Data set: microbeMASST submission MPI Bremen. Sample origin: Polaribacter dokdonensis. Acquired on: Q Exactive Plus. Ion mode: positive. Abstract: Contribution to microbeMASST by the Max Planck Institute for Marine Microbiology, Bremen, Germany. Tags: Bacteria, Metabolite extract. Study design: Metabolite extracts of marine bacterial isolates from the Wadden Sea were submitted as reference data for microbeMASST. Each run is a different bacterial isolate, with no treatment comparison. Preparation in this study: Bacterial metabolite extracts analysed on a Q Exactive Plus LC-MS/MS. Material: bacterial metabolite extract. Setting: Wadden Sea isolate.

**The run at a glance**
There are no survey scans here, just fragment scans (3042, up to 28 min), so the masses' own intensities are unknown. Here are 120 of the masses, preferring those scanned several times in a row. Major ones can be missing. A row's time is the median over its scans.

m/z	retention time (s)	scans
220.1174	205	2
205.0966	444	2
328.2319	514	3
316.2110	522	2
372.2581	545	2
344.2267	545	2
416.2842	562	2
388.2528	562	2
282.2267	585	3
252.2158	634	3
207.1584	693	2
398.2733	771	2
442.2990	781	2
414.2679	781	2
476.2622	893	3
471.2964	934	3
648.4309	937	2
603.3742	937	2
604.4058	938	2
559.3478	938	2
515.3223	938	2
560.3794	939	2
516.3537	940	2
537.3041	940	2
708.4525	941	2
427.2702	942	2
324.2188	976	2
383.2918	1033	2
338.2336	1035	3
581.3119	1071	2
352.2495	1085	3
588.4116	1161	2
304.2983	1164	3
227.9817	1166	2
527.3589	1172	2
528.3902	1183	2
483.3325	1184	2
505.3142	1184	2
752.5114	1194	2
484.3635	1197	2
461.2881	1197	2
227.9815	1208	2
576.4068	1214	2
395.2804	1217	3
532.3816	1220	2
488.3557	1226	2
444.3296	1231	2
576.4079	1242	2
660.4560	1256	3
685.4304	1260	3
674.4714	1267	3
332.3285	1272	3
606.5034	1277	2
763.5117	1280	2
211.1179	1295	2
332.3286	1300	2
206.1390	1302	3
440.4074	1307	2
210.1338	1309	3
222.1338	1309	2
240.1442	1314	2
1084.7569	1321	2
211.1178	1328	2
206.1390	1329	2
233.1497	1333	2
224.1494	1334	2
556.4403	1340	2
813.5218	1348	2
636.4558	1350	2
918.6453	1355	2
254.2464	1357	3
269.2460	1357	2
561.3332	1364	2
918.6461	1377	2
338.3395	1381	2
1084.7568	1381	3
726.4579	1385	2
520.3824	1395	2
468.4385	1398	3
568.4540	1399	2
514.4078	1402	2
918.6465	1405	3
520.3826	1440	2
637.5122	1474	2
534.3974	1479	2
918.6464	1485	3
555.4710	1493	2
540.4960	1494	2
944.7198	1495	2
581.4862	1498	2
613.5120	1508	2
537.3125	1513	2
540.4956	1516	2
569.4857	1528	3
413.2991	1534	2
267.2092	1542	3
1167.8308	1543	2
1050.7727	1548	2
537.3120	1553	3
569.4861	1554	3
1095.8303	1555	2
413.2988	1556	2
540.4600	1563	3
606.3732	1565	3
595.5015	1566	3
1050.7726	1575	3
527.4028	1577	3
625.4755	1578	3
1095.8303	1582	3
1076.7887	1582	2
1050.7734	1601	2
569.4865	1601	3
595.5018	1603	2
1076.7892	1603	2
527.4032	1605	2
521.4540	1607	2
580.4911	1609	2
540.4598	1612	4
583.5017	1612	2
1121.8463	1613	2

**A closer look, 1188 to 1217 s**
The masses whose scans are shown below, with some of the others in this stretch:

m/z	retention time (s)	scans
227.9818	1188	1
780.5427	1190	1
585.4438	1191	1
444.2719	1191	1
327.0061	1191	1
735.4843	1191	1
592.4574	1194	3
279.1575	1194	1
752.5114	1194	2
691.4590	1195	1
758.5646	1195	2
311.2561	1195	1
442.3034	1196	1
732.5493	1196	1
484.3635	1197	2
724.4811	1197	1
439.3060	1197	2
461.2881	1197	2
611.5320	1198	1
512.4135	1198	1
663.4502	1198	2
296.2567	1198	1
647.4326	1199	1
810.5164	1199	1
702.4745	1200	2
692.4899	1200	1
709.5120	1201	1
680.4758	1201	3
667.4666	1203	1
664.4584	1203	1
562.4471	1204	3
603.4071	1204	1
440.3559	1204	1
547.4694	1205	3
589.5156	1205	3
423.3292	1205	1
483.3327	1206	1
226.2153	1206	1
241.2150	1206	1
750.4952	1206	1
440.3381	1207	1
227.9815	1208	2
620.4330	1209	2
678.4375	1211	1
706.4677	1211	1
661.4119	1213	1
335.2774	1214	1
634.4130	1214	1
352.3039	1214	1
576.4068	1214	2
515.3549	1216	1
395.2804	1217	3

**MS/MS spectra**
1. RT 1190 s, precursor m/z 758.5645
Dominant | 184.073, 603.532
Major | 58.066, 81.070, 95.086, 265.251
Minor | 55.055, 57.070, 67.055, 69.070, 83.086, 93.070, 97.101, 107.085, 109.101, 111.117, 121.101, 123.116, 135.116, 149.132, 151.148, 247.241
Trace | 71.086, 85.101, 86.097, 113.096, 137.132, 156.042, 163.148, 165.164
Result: PC 34:2, C42H80NO8P, [M+H]+; phosphatidylcholine by its class-specific fragments.
Peak assignments: 55.055 C4H7+; 57.070 C4H9+; 58.066 C3H8N+; 67.055 C5H7+; 69.070 C5H9+; 81.070 C6H9+; 83.086 C6H11+; 85.101 C6H13+; 86.097 C5H12N+; 93.070 C7H9+; 95.086 C7H11+; 97.101 C7H13+; 107.085 C8H11+; 109.101 C8H13+; 111.117 C8H15+; 113.096 C7H13O+; 121.101 C9H13+; 123.116 C9H15+; 135.116 C10H15+; 149.132 C11H17+; 151.148 C11H19+; 163.148 C12H19+; 184.073 C5H15NO4P+; 247.241 C18H31+; 265.251 C18H33O+; 603.532 C39H71O4+ loss of C3H10NO4P

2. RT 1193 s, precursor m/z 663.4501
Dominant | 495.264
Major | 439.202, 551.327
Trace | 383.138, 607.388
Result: [M+H]+, C42H63O4P, CC(C)(C)c1ccc(OP(=O)(Oc2ccc(C(C)(C)C)cc2C(C)(C)C)Oc2ccc(C(C)(C)C)cc2C(C)(C)C)c(C(C)(C)C)c1, Tris(2,4-di-tert-butylphenyl)phosphate [level 2]. Compound class: Organic acids and derivatives / Organic phosphoric acids and derivatives.
Peak assignments: 439.202 C26H32O4P+; 495.264 C30H40O4P+ loss of C12H24; 551.327 C34H48O4P+ loss of C8H16; 607.388 C38H56O4P+ loss of C4H8

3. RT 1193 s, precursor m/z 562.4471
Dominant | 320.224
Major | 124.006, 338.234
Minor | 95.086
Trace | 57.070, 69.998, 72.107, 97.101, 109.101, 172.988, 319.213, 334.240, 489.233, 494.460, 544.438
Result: Likely formula C31H63NO5S ([M+H]+, ion C31H64NO5S+). Confidence 0.96. Class: Fatty Acyls.
Peak assignments: 95.086 C7H11+; 124.006 C2H6NO3S+; 320.224 C16H34NO3S+; 334.240 C17H36NO3S+

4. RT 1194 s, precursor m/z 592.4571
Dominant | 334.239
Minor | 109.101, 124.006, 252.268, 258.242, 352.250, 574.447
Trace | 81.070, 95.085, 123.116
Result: [M+H]+ of C32H65NO6S; a weak lead is CC(C)CCCCCCCCCCCC(O)C(CS(=O)(=O)O)NC(=O)C(O)CCCCCCCCCCC(C)C or something close to it. Confidence 0.51. Class: Fatty Acyls.
Peak assignments: 95.085 C7H11+; 109.101 C8H13+; 124.006 C2H6NO3S+; 252.268 C17H34N+; 258.242 C15H32NO2+; 334.239 C17H36NO3S+; 352.250 C17H38NO4S+; 574.447 C32H64NO5S+ loss of H2O
Candidates for C32H65NO6S [M+H]+, with the chance of each: CC(C)CCCCCCCCCCCC(O)C(CS(=O)(=O)O)NC(=O)C(O)CCCCCCCCCCC(C)C, p=0.35; CCCCCCCCCCCCCCC(O)C(CS(=O)(=O)O)NC(=O)C(O)CCCCCCCCCCCCC, p=0.12; other, p=0.53

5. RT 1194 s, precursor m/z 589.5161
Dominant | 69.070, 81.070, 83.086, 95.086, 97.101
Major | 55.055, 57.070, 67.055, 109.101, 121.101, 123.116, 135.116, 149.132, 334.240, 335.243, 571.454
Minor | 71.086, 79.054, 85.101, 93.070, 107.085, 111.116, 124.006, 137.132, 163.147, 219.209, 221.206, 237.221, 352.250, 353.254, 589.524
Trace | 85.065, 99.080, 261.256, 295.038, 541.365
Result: Ion formula C38H69O4+; adduct and structure open. Confidence 0.99. Class: Glycerolipids.
Peak assignments: 55.055 C4H7+; 57.070 C4H9+; 67.055 C5H7+; 69.070 C5H9+; 71.086 C5H11+; 79.054 C6H7+; 81.070 C6H9+; 83.086 C6H11+; 85.065 C5H9O+; 85.101 C6H13+; 93.070 C7H9+; 95.086 C7H11+; 97.101 C7H13+; 99.080 C6H11O+; 107.085 C8H11+; 109.101 C8H13+; 111.116 C8H15+; 121.101 C9H13+; 123.116 C9H15+; 135.116 C10H15+; 137.132 C10H17+; 149.132 C11H17+; 163.147 C12H19+; 237.221 C16H29O+; 589.524 C38H69O4+ (precursor)

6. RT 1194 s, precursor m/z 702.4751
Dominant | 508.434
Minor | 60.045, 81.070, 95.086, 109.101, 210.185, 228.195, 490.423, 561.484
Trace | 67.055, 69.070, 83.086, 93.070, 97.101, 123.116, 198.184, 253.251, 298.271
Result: Best ion formula, uncertain: C37H68NO11+. Confidence 0.61.
Peak assignments: 60.045 C2H6NO+; 81.070 C6H9+; 83.086 C6H11+; 95.086 C7H11+; 97.101 C7H13+; 109.101 C8H13+; 210.185 C13H24NO+; 228.195 C13H26NO2+; 508.434 C31H58NO4+ loss of C6H10O7

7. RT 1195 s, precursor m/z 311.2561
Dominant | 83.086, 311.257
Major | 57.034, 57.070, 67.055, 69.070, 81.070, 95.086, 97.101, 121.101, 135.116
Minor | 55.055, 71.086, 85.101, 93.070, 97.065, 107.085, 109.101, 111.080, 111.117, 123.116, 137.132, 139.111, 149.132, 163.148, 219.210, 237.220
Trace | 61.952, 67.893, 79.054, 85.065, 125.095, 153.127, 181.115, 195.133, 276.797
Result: Ion formula C19H35O3+; adduct and structure open. Confidence 1.00. Class: Glycerolipids. May be an in-source fragment.
Peak assignments: 55.055 C4H7+; 57.034 C3H5O+; 57.070 C4H9+; 67.055 C5H7+; 69.070 C5H9+; 71.086 C5H11+; 79.054 C6H7+; 81.070 C6H9+; 83.086 C6H11+; 85.065 C5H9O+; 85.101 C6H13+; 93.070 C7H9+; 95.086 C7H11+; 97.065 C6H9O+; 97.101 C7H13+; 107.085 C8H11+; 109.101 C8H13+; 111.080 C7H11O+; 111.117 C8H15+; 121.101 C9H13+ loss of C10H22O3; 123.116 C9H15+ loss of C10H20O3; 125.095 C8H13O+ loss of C11H22O2; 135.116 C10H15+ loss of C9H20O3; 137.132 C10H17+ loss of C9H18O3; 139.111 C9H15O+ loss of C10H20O2; 149.132 C11H17+ loss of C8H18O3; 153.127 C10H17O+ loss of C9H18O2; 163.148 C12H19+ loss of C7H16O3; 219.210 C16H27+ loss of C3H8O3; 237.220 C16H29O+ loss of C3H6O2; 311.257 C19H35O3+ (precursor)

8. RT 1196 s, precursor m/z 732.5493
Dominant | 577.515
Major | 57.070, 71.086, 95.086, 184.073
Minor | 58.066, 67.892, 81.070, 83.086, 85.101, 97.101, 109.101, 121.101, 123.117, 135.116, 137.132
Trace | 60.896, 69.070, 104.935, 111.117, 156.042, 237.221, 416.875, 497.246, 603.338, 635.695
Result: Lipid: PC 32:1 (C40H78NO8P, [M+H]+).
Peak assignments: 57.070 C4H9+; 58.066 C3H8N+; 69.070 C5H9+; 71.086 C5H11+; 81.070 C6H9+; 83.086 C6H11+; 85.101 C6H13+; 95.086 C7H11+; 97.101 C7H13+; 109.101 C8H13+; 111.117 C8H15+; 121.101 C9H13+; 123.117 C9H15+; 135.116 C10H15+; 137.132 C10H17+; 184.073 C5H15NO4P+; 237.221 C16H29O+

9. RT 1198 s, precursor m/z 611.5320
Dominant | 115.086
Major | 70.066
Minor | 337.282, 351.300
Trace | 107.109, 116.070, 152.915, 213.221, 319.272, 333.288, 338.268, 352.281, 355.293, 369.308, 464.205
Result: Likely formula C36H70N2O5 ([M+H]+, ion C36H71N2O5+). Confidence 0.98. Class: Carboxylic acids and derivatives.
Peak assignments: 70.066 C4H8N+; 115.086 C5H11N2O+; 116.070 C5H10NO2+; 351.300 C21H39N2O2+
Candidates for C36H70N2O5 [M+H]+, with the chance of each: CCCCCCCCCCCCCCCC(=O)OC(CCCCCCC)CCCCCCC(=O)NC(CCCN)C(=O)O, p=0.09; CCCCCCCCCCCCCC(CC(=O)NC(CCCN)C(=O)O)OC(=O)CCCCCCCCCCCC(C)C (in silico), p=0.04; other, p=0.87

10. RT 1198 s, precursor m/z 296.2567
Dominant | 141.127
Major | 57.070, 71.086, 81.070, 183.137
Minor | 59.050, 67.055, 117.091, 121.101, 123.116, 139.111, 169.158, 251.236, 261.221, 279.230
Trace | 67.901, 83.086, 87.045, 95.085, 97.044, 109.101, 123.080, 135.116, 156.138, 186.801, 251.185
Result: Ion formula C18H34NO2+; adduct and structure open. Confidence 0.99.
Peak assignments: 57.070 C4H9+; 59.050 C3H7O+; 67.055 C5H7+; 71.086 C5H11+; 81.070 C6H9+; 95.085 C7H11+; 117.091 C6H13O2+ loss of C12H21N; 121.101 C9H13+ loss of C9H21NO2; 123.080 C8H11O+ loss of C10H23NO; 123.116 C9H15+ loss of C9H19NO2; 139.111 C9H15O+ loss of C9H19NO; 141.127 C9H17O+ loss of C9H17NO; 169.158 C11H21O+ loss of C7H13NO; 183.137 C11H19O2+ loss of C7H15N; 251.236 C17H31O+ loss of CH3NO; 261.221 C18H29O+ loss of H2O + NH3

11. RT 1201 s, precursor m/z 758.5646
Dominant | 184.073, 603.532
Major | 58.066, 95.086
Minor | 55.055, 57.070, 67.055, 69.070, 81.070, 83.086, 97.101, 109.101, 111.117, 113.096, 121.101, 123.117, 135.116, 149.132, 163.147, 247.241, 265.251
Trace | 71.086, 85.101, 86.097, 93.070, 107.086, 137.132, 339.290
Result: [M+H]+ of PC 34:2, C42H80NO8P (rule-based lipid annotation).
Peak assignments: 55.055 C4H7+; 57.070 C4H9+; 58.066 C3H8N+; 67.055 C5H7+; 69.070 C5H9+; 71.086 C5H11+; 81.070 C6H9+; 83.086 C6H11+; 86.097 C5H12N+; 93.070 C7H9+; 95.086 C7H11+; 97.101 C7H13+; 109.101 C8H13+; 111.117 C8H15+; 113.096 C7H13O+; 121.101 C9H13+; 123.117 C9H15+; 135.116 C10H15+; 149.132 C11H17+; 163.147 C12H19+; 184.073 C5H15NO4P+; 247.241 C18H31+; 265.251 C18H33O+; 603.532 C39H71O4+ loss of C3H10NO4P

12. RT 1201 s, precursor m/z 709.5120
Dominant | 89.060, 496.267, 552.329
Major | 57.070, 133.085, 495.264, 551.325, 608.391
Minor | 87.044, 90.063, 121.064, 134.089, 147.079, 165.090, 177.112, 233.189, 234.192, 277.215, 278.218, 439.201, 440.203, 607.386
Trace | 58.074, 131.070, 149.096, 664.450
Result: Fragments with one fitting formula: 133.085 C6H13O3+, 121.064 C8H9O+, 89.060 C4H9O2+, 87.044 C4H7O2+, 57.070 C4H9+. No formula scored well. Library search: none.

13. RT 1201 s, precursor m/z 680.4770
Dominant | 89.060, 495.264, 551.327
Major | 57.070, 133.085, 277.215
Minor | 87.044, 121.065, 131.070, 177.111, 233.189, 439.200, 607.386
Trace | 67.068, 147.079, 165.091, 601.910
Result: Ion formula C42H67NO4P+; adduct and structure open. This ion alone may not settle the call. Confidence 0.91.
Peak assignments: 57.070 C4H9+; 121.065 C8H9O+; 147.079 C10H11O+; 233.189 C16H25O+; 495.264 C30H40O4P+ loss of C12H27N; 551.327 C34H48O4P+ loss of C8H19N

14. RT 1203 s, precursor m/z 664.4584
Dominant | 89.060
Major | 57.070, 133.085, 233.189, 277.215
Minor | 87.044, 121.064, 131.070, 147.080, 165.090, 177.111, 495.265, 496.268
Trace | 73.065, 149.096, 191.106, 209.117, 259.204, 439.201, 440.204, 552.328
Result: Likely formula C34H62O11 ([M+NH4]+, ion C34H66NO11+). Confidence 0.98.
Peak assignments: 57.070 C4H9+; 87.044 C4H7O2+; 89.060 C4H9O2+; 121.064 C8H9O+; 131.070 C6H11O3+; 133.085 C6H13O3+; 147.080 C10H11O+; 165.090 C10H13O2+; 177.111 C8H17O4+; 209.117 C12H17O3+; 233.189 C16H25O+; 277.215 C18H29O2+
Candidates for C34H62O11 [M+NH4]+, with the chance of each: Oxtoxynol-10, CC(C)(C)CC(C)(C)c1ccc(OCCOCCOCCOCCOCCOCCOCCOCCOCCOCCO)cc1, p=0.48; CCCCCCCCc1ccc(OCCOCCOCCOCCOCCOCCOCCOCCOCCOCCO)cc1, p=0.10; other, p=0.42

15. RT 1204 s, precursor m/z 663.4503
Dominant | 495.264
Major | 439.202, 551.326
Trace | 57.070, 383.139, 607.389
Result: Neutral formula C42H63O4P ([M+H]+); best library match Tris(2,4-di-tert-butylphenyl)phosphate, SMILES CC(C)(C)c1ccc(OP(=O)(Oc2ccc(C(C)(C)C)cc2C(C)(C)C)Oc2ccc(C(C)(C)C)cc2C(C)(C)C)c(C(C)(C)C)c1. Class: Organic phosphoric acids and derivatives.
Peak assignments: 383.139 C22H24O4P+; 439.202 C26H32O4P+; 495.264 C30H40O4P+ loss of C12H24; 551.326 C34H48O4P+ loss of C8H16; 607.389 C38H56O4P+ loss of C4H8

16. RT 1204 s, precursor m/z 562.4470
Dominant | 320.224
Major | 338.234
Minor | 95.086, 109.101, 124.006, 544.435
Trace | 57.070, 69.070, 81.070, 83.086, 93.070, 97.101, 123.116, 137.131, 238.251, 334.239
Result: Likely formula C31H63NO5S ([M+H]+, ion C31H64NO5S+). Confidence 0.99.
Peak assignments: 95.086 C7H11+; 109.101 C8H13+; 124.006 C2H6NO3S+; 320.224 C16H34NO3S+

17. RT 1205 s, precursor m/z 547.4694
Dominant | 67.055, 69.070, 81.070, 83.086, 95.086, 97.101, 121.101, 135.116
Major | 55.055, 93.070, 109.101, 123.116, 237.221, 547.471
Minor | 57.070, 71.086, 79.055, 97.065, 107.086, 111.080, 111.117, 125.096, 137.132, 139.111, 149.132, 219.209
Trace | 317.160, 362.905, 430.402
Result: Ion formula C35H63O4+; adduct and structure open. Confidence 0.99. Class: Glycerolipids.
Peak assignments: 55.055 C4H7+; 57.070 C4H9+; 67.055 C5H7+; 69.070 C5H9+; 71.086 C5H11+; 79.055 C6H7+; 81.070 C6H9+; 83.086 C6H11+; 93.070 C7H9+; 95.086 C7H11+; 97.065 C6H9O+; 97.101 C7H13+; 107.086 C8H11+; 109.101 C8H13+; 111.080 C7H11O+; 111.117 C8H15+; 121.101 C9H13+; 123.116 C9H15+; 125.096 C8H13O+; 135.116 C10H15+; 137.132 C10H17+; 139.111 C9H15O+; 149.132 C11H17+; 237.221 C16H29O+; 547.471 C35H63O4+ (precursor)

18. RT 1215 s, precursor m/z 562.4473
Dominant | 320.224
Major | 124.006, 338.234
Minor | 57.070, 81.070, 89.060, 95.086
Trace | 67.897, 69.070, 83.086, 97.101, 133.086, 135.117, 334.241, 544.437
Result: Likely formula C31H63NO5S ([M+H]+, ion C31H64NO5S+). Confidence 0.98. Class: Fatty Acyls.
Peak assignments: 57.070 C4H9+; 81.070 C6H9+; 83.086 C6H11+; 95.086 C7H11+; 124.006 C2H6NO3S+; 320.224 C16H34NO3S+; 338.234 C16H36NO4S+; 544.437 C31H62NO4S+ loss of H2O

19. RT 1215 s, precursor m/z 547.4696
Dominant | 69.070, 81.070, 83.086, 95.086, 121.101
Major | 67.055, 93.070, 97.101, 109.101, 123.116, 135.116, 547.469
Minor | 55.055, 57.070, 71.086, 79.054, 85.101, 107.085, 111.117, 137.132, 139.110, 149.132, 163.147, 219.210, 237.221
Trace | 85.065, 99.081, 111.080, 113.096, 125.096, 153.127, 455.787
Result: Ion formula C35H63O4+; adduct and structure open. Confidence 0.99. Class: Glycerolipids.
Peak assignments: 55.055 C4H7+; 57.070 C4H9+; 67.055 C5H7+; 69.070 C5H9+; 71.086 C5H11+; 79.054 C6H7+; 81.070 C6H9+; 83.086 C6H11+; 85.101 C6H13+; 93.070 C7H9+; 95.086 C7H11+; 97.101 C7H13+; 107.085 C8H11+; 109.101 C8H13+; 111.117 C8H15+; 121.101 C9H13+; 123.116 C9H15+; 135.116 C10H15+; 137.132 C10H17+; 149.132 C11H17+; 153.127 C10H17O+; 163.147 C12H19+; 219.210 C16H27+; 237.221 C16H29O+; 547.469 C35H63O4+ (precursor)

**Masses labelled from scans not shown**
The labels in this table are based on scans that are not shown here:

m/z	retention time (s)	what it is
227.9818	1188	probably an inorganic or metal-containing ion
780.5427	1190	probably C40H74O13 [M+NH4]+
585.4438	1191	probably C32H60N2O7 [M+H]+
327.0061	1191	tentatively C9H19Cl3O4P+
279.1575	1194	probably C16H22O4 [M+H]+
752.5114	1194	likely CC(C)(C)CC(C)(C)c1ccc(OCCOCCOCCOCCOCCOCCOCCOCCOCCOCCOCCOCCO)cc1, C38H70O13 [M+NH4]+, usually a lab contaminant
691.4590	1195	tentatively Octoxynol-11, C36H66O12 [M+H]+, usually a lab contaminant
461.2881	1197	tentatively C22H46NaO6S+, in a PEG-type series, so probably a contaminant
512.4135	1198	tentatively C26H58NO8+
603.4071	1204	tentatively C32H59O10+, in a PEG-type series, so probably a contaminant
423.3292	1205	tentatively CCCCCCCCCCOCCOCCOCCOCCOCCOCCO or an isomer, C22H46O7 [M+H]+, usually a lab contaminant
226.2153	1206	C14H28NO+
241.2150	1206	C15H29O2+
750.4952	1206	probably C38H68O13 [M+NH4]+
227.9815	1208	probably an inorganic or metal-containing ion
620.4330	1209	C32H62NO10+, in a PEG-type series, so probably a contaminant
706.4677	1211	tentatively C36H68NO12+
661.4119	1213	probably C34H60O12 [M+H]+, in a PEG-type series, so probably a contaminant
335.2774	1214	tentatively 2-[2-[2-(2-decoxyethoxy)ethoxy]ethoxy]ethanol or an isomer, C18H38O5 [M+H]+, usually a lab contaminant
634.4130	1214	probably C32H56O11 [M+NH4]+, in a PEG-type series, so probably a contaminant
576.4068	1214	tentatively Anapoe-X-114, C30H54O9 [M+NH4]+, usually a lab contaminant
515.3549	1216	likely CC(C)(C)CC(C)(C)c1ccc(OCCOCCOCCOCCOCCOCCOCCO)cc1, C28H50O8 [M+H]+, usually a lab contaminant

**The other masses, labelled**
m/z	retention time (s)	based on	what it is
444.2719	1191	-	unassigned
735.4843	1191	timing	probably [M+H]+ of the molecule that gives 752.5114 (C38H70O13), usually a lab contaminant
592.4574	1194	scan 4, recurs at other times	tentatively CC(C)CCCCCCCCCCCC(O)C(CS(=O)(=O)O)NC(=O)C(O)CCCCCCCCCCC(C)C or an isomer, C32H65NO6S [M+H]+ (perhaps background, or a peak's tail)
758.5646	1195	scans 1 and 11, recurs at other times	PC 34:2, C42H80NO8P [M+H]+ (perhaps background, or a peak's tail)
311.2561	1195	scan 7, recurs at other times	C19H35O3+ (perhaps background, or a peak's tail)
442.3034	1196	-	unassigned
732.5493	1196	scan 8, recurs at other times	PC 32:1, C40H78NO8P [M+H]+ (perhaps background, or a peak's tail)
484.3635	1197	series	probably a PEG-type polymer or detergent, in a series 44.026 Da apart in neutral mass
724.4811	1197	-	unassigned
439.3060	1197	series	probably a PEG-type polymer or detergent, in a series 44.026 Da apart in neutral mass
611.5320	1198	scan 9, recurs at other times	probably C36H70N2O5 [M+H]+ (perhaps background, or a peak's tail)
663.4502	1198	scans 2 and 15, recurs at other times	putatively Tris(2,4-di-tert-butylphenyl)phosphate, C42H63O4P [M+H]+, usually a lab contaminant (perhaps background, or a peak's tail)
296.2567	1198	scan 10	C18H34NO2+
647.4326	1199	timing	probably [M+H]+ of the molecule that gives 664.4584 (C34H62O11), in a PEG-type series, so probably a contaminant
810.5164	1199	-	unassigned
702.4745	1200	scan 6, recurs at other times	tentatively C37H68NO11+ (perhaps background, or a peak's tail)
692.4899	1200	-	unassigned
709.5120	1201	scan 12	unassigned
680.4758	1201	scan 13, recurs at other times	probably C42H67NO4P+ (perhaps background, or a peak's tail)
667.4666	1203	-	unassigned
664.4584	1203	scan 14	probably C34H62O11 [M+NH4]+, in a PEG-type series, so probably a contaminant
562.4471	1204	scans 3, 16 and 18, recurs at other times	probably C31H63NO5S [M+H]+ (perhaps background, or a peak's tail)
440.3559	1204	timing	probably [M+NH4]+ of the molecule that gives 423.3292 (tentatively CCCCCCCCCCOCCOCCOCCOCCOCCOCCO or an isomer), usually a lab contaminant
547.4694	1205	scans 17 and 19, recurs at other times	C35H63O4+ (perhaps background, or a peak's tail)
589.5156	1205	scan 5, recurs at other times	C38H69O4+ (perhaps background, or a peak's tail)
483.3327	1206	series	probably a PEG-type polymer or detergent, in a series 44.026 Da apart in neutral mass
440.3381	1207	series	probably a PEG-type polymer or detergent, in a series 44.026 Da apart in neutral mass
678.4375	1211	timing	probably [M+NH4]+ of the molecule that gives 661.4119 (C34H60O12), in a PEG-type series, so probably a contaminant
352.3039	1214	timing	probably [M+NH4]+ of the molecule that gives 335.2774 (C18H38O5), usually a lab contaminant
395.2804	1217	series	probably a PEG-type polymer or detergent, in a series 44.026 Da apart in neutral mass

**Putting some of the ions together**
- At 1194 s, 2 masses probably come from one molecule, likely CC(C)(C)CC(C)(C)c1ccc(OCCOCCOCCOCCOCCOCCOCCOCCOCCOCCOCCOCCO)cc1 (C38H70O13), usually a lab contaminant: 752.5114 [M+NH4]+ and 735.4843 [M+H]+.
- At 1203 s, 2 masses probably come from one molecule, C34H62O11, in a PEG-type series, so probably a contaminant: 664.4584 [M+NH4]+ and 647.4326 [M+H]+.
- At 1205 s, 2 masses probably come from one molecule, tentatively CCCCCCCCCCOCCOCCOCCOCCOCCOCCO or an isomer (C22H46O7), usually a lab contaminant: 423.3292 [M+H]+ and 440.3559 [M+NH4]+.
- At 1213 s, 2 masses probably come from one molecule, C34H60O12, in a PEG-type series, so probably a contaminant: 661.4119 [M+H]+ and 678.4375 [M+NH4]+.
- At 1214 s, 2 masses probably come from one molecule, tentatively 2-[2-[2-(2-decoxyethoxy)ethoxy]ethoxy]ethanol or an isomer (C18H38O5), usually a lab contaminant: 335.2774 [M+H]+ and 352.3039 [M+NH4]+.